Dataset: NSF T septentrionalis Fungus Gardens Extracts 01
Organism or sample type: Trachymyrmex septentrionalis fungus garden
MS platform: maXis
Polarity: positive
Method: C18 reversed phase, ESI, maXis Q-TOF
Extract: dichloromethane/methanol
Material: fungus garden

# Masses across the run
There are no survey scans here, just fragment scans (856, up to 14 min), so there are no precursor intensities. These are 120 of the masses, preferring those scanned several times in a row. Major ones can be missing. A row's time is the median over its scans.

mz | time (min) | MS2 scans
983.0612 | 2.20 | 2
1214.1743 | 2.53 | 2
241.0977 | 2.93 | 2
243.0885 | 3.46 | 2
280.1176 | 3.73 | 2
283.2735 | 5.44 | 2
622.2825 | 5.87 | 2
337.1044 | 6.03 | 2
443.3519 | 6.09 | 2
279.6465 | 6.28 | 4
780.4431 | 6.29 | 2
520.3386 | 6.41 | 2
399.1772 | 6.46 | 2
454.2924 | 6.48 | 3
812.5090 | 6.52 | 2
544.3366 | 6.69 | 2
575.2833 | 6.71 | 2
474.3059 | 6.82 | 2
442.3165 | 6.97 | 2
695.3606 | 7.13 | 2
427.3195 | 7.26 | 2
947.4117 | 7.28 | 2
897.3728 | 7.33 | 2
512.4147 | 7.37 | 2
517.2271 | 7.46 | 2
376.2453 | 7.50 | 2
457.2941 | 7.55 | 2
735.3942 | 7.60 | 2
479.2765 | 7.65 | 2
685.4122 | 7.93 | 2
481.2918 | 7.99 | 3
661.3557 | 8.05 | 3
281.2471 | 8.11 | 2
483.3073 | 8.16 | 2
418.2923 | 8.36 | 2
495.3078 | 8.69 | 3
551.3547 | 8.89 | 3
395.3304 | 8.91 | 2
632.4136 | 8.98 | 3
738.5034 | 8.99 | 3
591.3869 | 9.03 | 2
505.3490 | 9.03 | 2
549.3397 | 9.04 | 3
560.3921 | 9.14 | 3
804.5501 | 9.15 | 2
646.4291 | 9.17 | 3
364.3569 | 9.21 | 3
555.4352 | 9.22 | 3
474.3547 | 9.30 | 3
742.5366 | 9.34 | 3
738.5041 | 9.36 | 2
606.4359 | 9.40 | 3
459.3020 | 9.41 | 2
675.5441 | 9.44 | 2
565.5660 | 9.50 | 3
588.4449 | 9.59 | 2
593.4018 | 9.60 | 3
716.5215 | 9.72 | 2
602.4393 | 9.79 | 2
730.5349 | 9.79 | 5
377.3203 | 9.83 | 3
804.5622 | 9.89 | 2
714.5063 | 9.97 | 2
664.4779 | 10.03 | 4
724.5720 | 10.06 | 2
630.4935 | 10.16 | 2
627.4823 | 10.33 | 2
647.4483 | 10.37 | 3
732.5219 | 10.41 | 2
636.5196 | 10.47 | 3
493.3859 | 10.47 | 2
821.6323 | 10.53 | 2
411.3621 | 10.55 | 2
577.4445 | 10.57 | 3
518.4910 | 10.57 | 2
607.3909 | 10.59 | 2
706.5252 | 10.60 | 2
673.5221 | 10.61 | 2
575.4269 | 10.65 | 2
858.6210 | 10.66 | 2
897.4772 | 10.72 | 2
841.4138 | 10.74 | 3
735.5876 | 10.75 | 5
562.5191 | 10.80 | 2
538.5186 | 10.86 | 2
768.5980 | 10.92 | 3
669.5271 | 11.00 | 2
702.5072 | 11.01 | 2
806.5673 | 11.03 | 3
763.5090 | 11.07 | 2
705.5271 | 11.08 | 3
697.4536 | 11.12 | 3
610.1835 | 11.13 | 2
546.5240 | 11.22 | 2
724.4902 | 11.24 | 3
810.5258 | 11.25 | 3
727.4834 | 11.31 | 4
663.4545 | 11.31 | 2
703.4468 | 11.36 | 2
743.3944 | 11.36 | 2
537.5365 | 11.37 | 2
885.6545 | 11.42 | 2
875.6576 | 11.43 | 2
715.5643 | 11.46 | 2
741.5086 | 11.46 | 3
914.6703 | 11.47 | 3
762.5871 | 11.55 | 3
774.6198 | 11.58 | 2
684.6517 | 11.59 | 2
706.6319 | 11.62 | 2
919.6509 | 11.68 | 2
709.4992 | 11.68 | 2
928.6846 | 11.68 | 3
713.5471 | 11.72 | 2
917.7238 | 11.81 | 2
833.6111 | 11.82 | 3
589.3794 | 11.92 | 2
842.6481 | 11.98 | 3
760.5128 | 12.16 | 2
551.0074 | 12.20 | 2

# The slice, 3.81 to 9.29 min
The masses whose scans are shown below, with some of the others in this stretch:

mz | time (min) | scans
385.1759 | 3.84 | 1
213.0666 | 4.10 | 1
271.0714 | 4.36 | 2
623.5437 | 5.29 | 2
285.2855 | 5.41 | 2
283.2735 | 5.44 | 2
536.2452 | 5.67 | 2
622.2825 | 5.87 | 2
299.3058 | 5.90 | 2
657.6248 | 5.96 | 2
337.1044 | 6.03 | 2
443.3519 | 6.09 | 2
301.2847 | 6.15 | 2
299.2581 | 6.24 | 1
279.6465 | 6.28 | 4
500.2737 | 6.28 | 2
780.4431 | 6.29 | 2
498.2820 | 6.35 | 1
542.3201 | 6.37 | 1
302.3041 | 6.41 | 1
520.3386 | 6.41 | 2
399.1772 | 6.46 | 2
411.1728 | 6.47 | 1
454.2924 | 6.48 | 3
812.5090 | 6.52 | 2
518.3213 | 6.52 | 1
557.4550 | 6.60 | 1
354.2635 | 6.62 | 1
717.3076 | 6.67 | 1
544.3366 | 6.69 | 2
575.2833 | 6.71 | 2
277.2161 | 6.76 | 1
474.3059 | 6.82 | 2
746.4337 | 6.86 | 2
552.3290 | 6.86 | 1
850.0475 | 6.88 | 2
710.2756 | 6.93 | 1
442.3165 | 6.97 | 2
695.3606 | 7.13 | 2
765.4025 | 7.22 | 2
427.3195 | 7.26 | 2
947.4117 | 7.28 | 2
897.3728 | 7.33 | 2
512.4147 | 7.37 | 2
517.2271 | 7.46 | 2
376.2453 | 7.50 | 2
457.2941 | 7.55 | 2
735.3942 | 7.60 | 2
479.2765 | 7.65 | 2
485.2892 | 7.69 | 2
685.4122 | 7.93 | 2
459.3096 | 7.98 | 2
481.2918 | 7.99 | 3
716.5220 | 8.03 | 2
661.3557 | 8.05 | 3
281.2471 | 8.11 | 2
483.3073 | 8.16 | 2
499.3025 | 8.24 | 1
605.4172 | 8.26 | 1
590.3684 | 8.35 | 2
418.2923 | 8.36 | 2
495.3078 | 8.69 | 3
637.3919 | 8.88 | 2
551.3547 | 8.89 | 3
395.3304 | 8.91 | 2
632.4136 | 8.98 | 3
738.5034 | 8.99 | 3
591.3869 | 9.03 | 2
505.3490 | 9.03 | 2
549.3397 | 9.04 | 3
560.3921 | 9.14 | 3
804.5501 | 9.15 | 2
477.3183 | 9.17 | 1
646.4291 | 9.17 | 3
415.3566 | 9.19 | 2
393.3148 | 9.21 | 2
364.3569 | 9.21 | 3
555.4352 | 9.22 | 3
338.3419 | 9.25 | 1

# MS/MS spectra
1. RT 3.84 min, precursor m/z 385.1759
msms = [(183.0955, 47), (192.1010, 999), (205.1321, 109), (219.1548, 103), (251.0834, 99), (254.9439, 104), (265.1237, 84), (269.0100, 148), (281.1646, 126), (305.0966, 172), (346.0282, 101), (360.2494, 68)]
Ion C21H25N2O5+, likely [M+H]+ of C21H24N2O5; structure open.
Peak assignments:
- 281.1646: C18H21N2O+
- 192.1010: C11H14NO2+

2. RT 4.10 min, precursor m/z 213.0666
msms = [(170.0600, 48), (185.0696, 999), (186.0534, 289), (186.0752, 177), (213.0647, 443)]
The ion is C12H9N2O2+. A better scan would help confirm this.

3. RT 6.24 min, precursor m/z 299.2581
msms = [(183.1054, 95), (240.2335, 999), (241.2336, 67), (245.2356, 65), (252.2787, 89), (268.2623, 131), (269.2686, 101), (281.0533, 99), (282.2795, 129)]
Ion formula probably C18H35O3+. The call may need more than this one scan. Much of the strong signal is not assigned to this ion.

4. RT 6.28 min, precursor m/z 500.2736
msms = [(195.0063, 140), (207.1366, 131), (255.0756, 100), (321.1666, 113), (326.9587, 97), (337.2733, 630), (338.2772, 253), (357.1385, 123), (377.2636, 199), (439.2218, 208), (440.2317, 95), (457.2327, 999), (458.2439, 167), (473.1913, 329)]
Probably LPE 18:2, C23H44NO7P, as [M+Na]+.
Peak assignments:
- 457.2327: C21H39NaO7P+
- 439.2218: C21H37NaO6P+
- 337.2733: C21H37O3+
- 255.0756: C10H17NaO4P+

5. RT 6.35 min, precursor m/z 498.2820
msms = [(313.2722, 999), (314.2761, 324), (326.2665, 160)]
The ion is C22H45NO9P+. Class: Glycerophospholipids. A better scan would help confirm this.
Peak assignments:
- 313.2722: C19H37O3+

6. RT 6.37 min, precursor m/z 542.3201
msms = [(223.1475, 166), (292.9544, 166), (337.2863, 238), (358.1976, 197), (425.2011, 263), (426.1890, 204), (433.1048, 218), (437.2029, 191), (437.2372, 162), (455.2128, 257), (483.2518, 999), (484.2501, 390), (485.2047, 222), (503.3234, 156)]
Ion formula probably C26H50NNaO7P+. A better scan would help confirm this.

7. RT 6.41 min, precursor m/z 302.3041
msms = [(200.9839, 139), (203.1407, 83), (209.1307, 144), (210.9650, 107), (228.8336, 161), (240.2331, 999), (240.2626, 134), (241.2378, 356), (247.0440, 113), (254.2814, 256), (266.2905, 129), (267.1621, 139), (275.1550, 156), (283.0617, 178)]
Ion formula probably C18H40NO2+. Much of the strong signal is not assigned to this ion.

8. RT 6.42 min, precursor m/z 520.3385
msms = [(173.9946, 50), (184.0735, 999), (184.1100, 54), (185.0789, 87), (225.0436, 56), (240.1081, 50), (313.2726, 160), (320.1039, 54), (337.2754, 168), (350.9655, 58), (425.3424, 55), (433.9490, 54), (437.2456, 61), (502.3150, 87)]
Probably LPC 18:2, C26H50NO7P, as [M+H]+.
Peak assignments:
- 337.2754: C24H35N+•
- 313.2726: C19H37O3+
- 184.1100: C6H19NO3P+
- 184.0735: C5H15NO4P+
- 173.9946: C5H5NO4P+

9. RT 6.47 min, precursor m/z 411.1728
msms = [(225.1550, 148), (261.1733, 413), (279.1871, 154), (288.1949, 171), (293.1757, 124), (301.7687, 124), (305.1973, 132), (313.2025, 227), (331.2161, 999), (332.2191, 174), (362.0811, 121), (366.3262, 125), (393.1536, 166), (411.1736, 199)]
Ranked ion formulas (unconfirmed): C23H27N2O3S+ 0.23. Losses from the precursor: SO3 to 331.2161.

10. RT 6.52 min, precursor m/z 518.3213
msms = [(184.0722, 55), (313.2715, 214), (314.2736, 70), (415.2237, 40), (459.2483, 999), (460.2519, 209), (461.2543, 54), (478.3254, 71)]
A weak lead: LPC 16:0, C24H50NO7P, [M+Na]+.
Peak assignments:
- 459.2483: C21H41NaO7P+

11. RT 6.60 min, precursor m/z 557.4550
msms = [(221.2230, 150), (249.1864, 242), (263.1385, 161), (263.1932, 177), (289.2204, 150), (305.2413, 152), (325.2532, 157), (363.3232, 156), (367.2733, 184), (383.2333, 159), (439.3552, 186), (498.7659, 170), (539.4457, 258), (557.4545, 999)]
The ion is C36H61O4+. Much of the strong signal is not assigned to this ion.

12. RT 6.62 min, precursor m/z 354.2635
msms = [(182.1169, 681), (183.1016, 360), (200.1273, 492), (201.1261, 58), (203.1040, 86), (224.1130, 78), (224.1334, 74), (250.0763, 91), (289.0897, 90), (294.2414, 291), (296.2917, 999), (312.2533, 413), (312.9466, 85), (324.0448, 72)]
Ion formula probably C20H36NO4+.
Peak assignments:
- 312.2533: C18H34NO3+
- 294.2414: C18H32NO2+
- 200.1273: C10H18NO3+
- 183.1016: C10H15O3+
- 182.1169: C10H16NO2+

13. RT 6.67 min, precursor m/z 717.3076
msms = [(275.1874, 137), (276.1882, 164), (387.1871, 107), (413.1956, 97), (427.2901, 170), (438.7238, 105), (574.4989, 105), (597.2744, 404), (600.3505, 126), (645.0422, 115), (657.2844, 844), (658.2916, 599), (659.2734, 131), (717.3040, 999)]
Losses from the precursor: C2H4O2 to 657.2844.

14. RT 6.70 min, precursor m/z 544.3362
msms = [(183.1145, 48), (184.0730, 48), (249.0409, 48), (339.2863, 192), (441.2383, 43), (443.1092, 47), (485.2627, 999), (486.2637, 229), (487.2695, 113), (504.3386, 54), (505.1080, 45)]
Ion C26H52NNaO7P+, likely [M+Na]+ of C26H52NO7P; structure open. Class: Glycerophospholipids.
Peak assignments:
- 485.2627: C23H43NaO7P+
- 441.2383: C21H39NaO6P+
- 339.2863: C19H40NaO3+

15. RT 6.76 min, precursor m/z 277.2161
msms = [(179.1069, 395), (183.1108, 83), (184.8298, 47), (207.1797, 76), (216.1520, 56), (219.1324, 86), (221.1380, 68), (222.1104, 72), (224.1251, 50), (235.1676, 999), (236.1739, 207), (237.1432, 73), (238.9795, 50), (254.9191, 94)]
The ion is C18H29O2+. A better scan would help confirm this.

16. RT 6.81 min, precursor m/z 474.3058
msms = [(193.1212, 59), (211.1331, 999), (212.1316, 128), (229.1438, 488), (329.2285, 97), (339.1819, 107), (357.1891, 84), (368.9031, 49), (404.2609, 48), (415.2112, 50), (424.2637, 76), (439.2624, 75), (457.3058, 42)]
The ion is C24H44NO8+. A better scan would help confirm this.
Peak assignments:
- 357.1891: C18H29O7+
- 229.1438: C12H21O4+
- 211.1331: C12H19O3+
- 193.1212: C12H17O2+

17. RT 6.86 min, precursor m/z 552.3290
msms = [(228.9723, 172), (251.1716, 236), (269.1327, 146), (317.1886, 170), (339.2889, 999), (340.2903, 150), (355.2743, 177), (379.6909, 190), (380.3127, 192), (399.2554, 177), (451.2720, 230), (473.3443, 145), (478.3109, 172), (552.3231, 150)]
Ion formula probably C26H51NO9P+. A better scan would help confirm this.

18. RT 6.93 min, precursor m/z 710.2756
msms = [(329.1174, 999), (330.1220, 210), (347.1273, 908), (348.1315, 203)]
Ion C44H40NO8+, likely [2M+NH4]+ of C22H18O4; structure open. Another ion of the same compound would help confirm this.
Peak assignments:
- 347.1273: C22H19O4+
- 329.1174: C22H17O3+

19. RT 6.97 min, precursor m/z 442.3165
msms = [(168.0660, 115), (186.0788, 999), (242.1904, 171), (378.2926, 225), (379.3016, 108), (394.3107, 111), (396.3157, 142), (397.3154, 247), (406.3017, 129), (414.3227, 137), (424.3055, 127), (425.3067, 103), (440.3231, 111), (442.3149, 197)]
Ion formula probably C24H44NO6+. Much of the strong signal is not assigned to this ion.

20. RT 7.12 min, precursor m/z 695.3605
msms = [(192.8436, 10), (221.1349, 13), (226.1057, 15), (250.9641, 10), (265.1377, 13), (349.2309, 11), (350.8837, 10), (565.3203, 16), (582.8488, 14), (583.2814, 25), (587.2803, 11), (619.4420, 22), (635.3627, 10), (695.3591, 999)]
The ion is C34H56NaO13+. Another ion of the same compound would help confirm this.

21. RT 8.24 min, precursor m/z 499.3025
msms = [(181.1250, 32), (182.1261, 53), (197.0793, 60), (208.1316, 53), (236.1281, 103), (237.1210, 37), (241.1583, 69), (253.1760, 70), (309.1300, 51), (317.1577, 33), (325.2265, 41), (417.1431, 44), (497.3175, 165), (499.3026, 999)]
Ion formula probably C28H44NaO6+. Another ion of the same compound would help confirm this.

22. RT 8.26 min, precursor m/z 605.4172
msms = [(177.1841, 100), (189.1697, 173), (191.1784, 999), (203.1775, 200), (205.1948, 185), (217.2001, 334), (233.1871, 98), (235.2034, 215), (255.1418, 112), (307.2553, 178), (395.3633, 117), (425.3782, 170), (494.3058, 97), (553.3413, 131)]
Ion formula probably C39H57O5+.

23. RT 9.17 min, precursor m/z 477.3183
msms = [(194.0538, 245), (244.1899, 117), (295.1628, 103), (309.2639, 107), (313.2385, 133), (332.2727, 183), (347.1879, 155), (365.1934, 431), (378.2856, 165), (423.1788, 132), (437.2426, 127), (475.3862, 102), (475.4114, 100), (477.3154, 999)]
Ion formula probably C26H46NaO6+.

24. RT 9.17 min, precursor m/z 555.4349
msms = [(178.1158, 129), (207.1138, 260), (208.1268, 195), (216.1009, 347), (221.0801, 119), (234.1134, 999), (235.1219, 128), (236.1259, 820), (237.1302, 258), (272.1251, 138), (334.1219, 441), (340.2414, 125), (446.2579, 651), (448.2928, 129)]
Ion C31H59N2O6+, likely [M+NH4]+ of C31H55NO6; structure open. Another ion of the same compound would help confirm this.
Peak assignments:
- 272.1251: C13H20O6+•
- 235.1219: C16H15N2+
- 234.1134: C13H16NO3+
- 221.0801: C12H13O4+
- 216.1009: C13H14NO2+

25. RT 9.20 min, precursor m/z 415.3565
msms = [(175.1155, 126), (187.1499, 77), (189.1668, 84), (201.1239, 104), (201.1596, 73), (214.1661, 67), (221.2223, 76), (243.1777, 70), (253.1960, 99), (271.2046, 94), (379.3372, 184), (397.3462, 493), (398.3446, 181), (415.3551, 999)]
Ion C28H47O2+, likely [M+H]+ of C28H46O2; structure open.

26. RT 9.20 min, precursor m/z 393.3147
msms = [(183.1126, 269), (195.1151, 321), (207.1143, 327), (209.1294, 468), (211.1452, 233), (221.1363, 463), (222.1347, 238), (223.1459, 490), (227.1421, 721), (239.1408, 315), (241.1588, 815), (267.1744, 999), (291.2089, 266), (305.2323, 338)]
Ion formula probably C28H41O+. A better scan would help confirm this. Much of the strong signal is not assigned to this ion.

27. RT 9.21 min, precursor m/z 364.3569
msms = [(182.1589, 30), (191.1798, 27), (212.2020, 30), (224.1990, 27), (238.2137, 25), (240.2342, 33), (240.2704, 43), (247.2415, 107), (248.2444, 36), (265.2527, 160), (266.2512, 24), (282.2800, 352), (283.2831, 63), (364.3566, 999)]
Ion C24H46NO+, likely [M+H]+ of C24H45NO; structure open. A better scan would help confirm this.
Peak assignments:
- 364.3566: precursor
- 282.2800: C18H36NO+
- 265.2527: C18H33O+
- 247.2415: C18H31+
- 191.1798: C14H23+

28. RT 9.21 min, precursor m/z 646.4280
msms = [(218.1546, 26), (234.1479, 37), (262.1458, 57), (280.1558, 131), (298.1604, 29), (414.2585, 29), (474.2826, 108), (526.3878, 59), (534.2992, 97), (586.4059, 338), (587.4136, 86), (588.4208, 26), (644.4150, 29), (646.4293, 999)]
Ion formula probably C35H61NNaO8+.
Peak assignments:
- 646.4293: precursor
- 588.4208: C33H59NNaO6+
- 587.4136: C33H58NNaO6+•
- 586.4059: C33H57NNaO6+
- 474.2826: C25H41NNaO6+
- 234.1479: C14H20NO2+
- 218.1546: C14H20NO+

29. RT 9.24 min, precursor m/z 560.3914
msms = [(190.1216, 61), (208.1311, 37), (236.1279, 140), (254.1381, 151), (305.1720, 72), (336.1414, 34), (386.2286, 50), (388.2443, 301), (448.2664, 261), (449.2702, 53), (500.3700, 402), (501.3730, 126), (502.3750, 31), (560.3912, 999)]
Appears at about the same time as scan 24, and the two masses fit one molecule, C31H55NO6, as [M+NH4]+ there and [M+Na]+ here. That would make the ion C31H55NNaO6+.
Peak assignments:
- 560.3912: precursor
- 500.3700: C29H51NNaO4+
- 448.2664: C23H39NNaO6+
- 388.2443: C21H35NNaO4+
- 386.2286: C21H33NNaO4+
- 336.1414: C15H23NNaO6+
- 305.1720: C16H26NaO4+
- 254.1381: C13H20NO4+
- 236.1279: C13H18NO3+
- 208.1311: C10H19NNaO2+
- 190.1216: C12H16NO+

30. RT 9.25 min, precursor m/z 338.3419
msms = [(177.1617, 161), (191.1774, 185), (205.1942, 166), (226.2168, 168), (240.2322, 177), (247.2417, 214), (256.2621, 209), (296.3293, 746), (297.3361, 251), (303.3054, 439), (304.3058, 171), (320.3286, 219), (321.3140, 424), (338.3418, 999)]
A weak lead: FA 22:1 amide, C22H43NO, [M+H]+.

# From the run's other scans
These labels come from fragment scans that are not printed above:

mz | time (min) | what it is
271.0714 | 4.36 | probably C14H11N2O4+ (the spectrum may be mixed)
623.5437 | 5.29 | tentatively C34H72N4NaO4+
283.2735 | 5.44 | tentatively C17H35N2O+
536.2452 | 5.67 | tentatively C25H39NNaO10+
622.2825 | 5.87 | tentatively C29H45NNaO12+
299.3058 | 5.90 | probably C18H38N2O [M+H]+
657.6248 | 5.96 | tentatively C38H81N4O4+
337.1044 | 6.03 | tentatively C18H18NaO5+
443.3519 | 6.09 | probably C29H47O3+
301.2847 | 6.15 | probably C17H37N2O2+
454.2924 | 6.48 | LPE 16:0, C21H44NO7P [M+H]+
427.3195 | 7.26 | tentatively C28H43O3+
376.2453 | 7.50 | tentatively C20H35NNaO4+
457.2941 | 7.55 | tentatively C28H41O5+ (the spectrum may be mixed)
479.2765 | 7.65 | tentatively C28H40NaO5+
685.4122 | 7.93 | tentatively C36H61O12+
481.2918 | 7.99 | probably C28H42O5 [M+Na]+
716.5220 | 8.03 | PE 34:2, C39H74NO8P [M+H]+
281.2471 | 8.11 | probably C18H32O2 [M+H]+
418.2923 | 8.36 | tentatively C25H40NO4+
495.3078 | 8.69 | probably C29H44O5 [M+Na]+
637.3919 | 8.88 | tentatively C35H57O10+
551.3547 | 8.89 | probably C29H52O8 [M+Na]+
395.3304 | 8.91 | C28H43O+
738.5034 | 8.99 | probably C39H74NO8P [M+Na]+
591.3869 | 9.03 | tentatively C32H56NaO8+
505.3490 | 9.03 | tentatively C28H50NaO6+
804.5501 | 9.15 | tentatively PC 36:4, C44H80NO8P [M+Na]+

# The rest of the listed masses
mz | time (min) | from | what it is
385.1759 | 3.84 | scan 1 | probably C21H24N2O5 [M+H]+
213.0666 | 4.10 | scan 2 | probably C12H9N2O2+
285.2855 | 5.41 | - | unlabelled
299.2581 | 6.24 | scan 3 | tentatively C18H35O3+ (the spectrum may be mixed)
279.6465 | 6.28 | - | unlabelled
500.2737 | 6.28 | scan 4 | likely LPE 18:2, C23H44NO7P [M+Na]+
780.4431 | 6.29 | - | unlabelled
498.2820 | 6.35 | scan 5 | probably C22H45NO9P+
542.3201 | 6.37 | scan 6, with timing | probably [M+Na]+ of the molecule that gives 520.3386 (likely LPC 18:2)
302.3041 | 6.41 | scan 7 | tentatively C18H40NO2+ (the spectrum may be mixed)
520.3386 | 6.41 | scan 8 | likely LPC 18:2, C26H50NO7P [M+H]+
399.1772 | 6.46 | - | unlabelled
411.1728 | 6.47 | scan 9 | unlabelled
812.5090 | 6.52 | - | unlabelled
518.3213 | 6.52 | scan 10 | tentatively LPC 16:0, C24H50NO7P [M+Na]+
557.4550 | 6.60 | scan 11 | probably C36H61O4+ (the spectrum may be mixed)
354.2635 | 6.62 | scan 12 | tentatively C20H36NO4+
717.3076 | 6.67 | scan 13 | unlabelled
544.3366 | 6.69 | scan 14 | probably C26H52NO7P [M+Na]+
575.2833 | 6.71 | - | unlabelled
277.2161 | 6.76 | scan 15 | probably C18H29O2+
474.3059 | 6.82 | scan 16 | probably C24H44NO8+
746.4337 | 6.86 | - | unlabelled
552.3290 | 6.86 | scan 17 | tentatively C26H51NO9P+
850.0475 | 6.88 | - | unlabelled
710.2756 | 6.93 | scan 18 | probably C22H18O4 [2M+NH4]+
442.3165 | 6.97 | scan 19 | tentatively C24H44NO6+ (the spectrum may be mixed)
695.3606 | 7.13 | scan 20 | probably C34H56NaO13+
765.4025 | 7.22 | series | likely a PEG-type polymer or detergent, in a series 44.026 Da apart in neutral mass
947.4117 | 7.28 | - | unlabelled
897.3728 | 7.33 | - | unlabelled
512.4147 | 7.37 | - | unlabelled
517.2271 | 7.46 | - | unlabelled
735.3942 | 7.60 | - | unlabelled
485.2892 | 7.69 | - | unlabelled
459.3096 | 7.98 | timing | probably [M+H]+ of the molecule that gives 481.2918 (C28H42O5)
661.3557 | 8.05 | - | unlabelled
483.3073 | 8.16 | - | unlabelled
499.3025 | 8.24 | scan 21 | tentatively C28H44NaO6+
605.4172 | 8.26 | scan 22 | tentatively C39H57O5+
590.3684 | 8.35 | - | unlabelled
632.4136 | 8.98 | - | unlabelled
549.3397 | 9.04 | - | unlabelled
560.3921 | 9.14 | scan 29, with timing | probably [M+Na]+ of the molecule that gives 555.4352 (C31H55NO6)
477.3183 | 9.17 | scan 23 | tentatively C26H46NaO6+
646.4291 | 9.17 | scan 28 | tentatively C35H61NNaO8+
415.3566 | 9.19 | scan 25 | probably C28H46O2 [M+H]+
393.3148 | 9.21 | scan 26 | tentatively C28H41O+ (the spectrum may be mixed)
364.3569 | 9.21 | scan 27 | probably C24H45NO [M+H]+
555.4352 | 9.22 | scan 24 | probably C31H55NO6 [M+NH4]+
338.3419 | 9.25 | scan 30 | tentatively FA 22:1 amide, C22H43NO [M+H]+, usually a lab contaminant

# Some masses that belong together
- At 6.41 min, 2 masses probably come from one molecule, likely LPC 18:2 (C26H50NO7P): 520.3386 [M+H]+ and 542.3201 [M+Na]+.
- At 7.99 min, 2 masses probably come from one molecule, C28H42O5: 481.2918 [M+Na]+ and 459.3096 [M+H]+.
- At 9.22 min, 2 masses probably come from one molecule, C31H55NO6: 555.4352 [M+NH4]+ and 560.3921 [M+Na]+.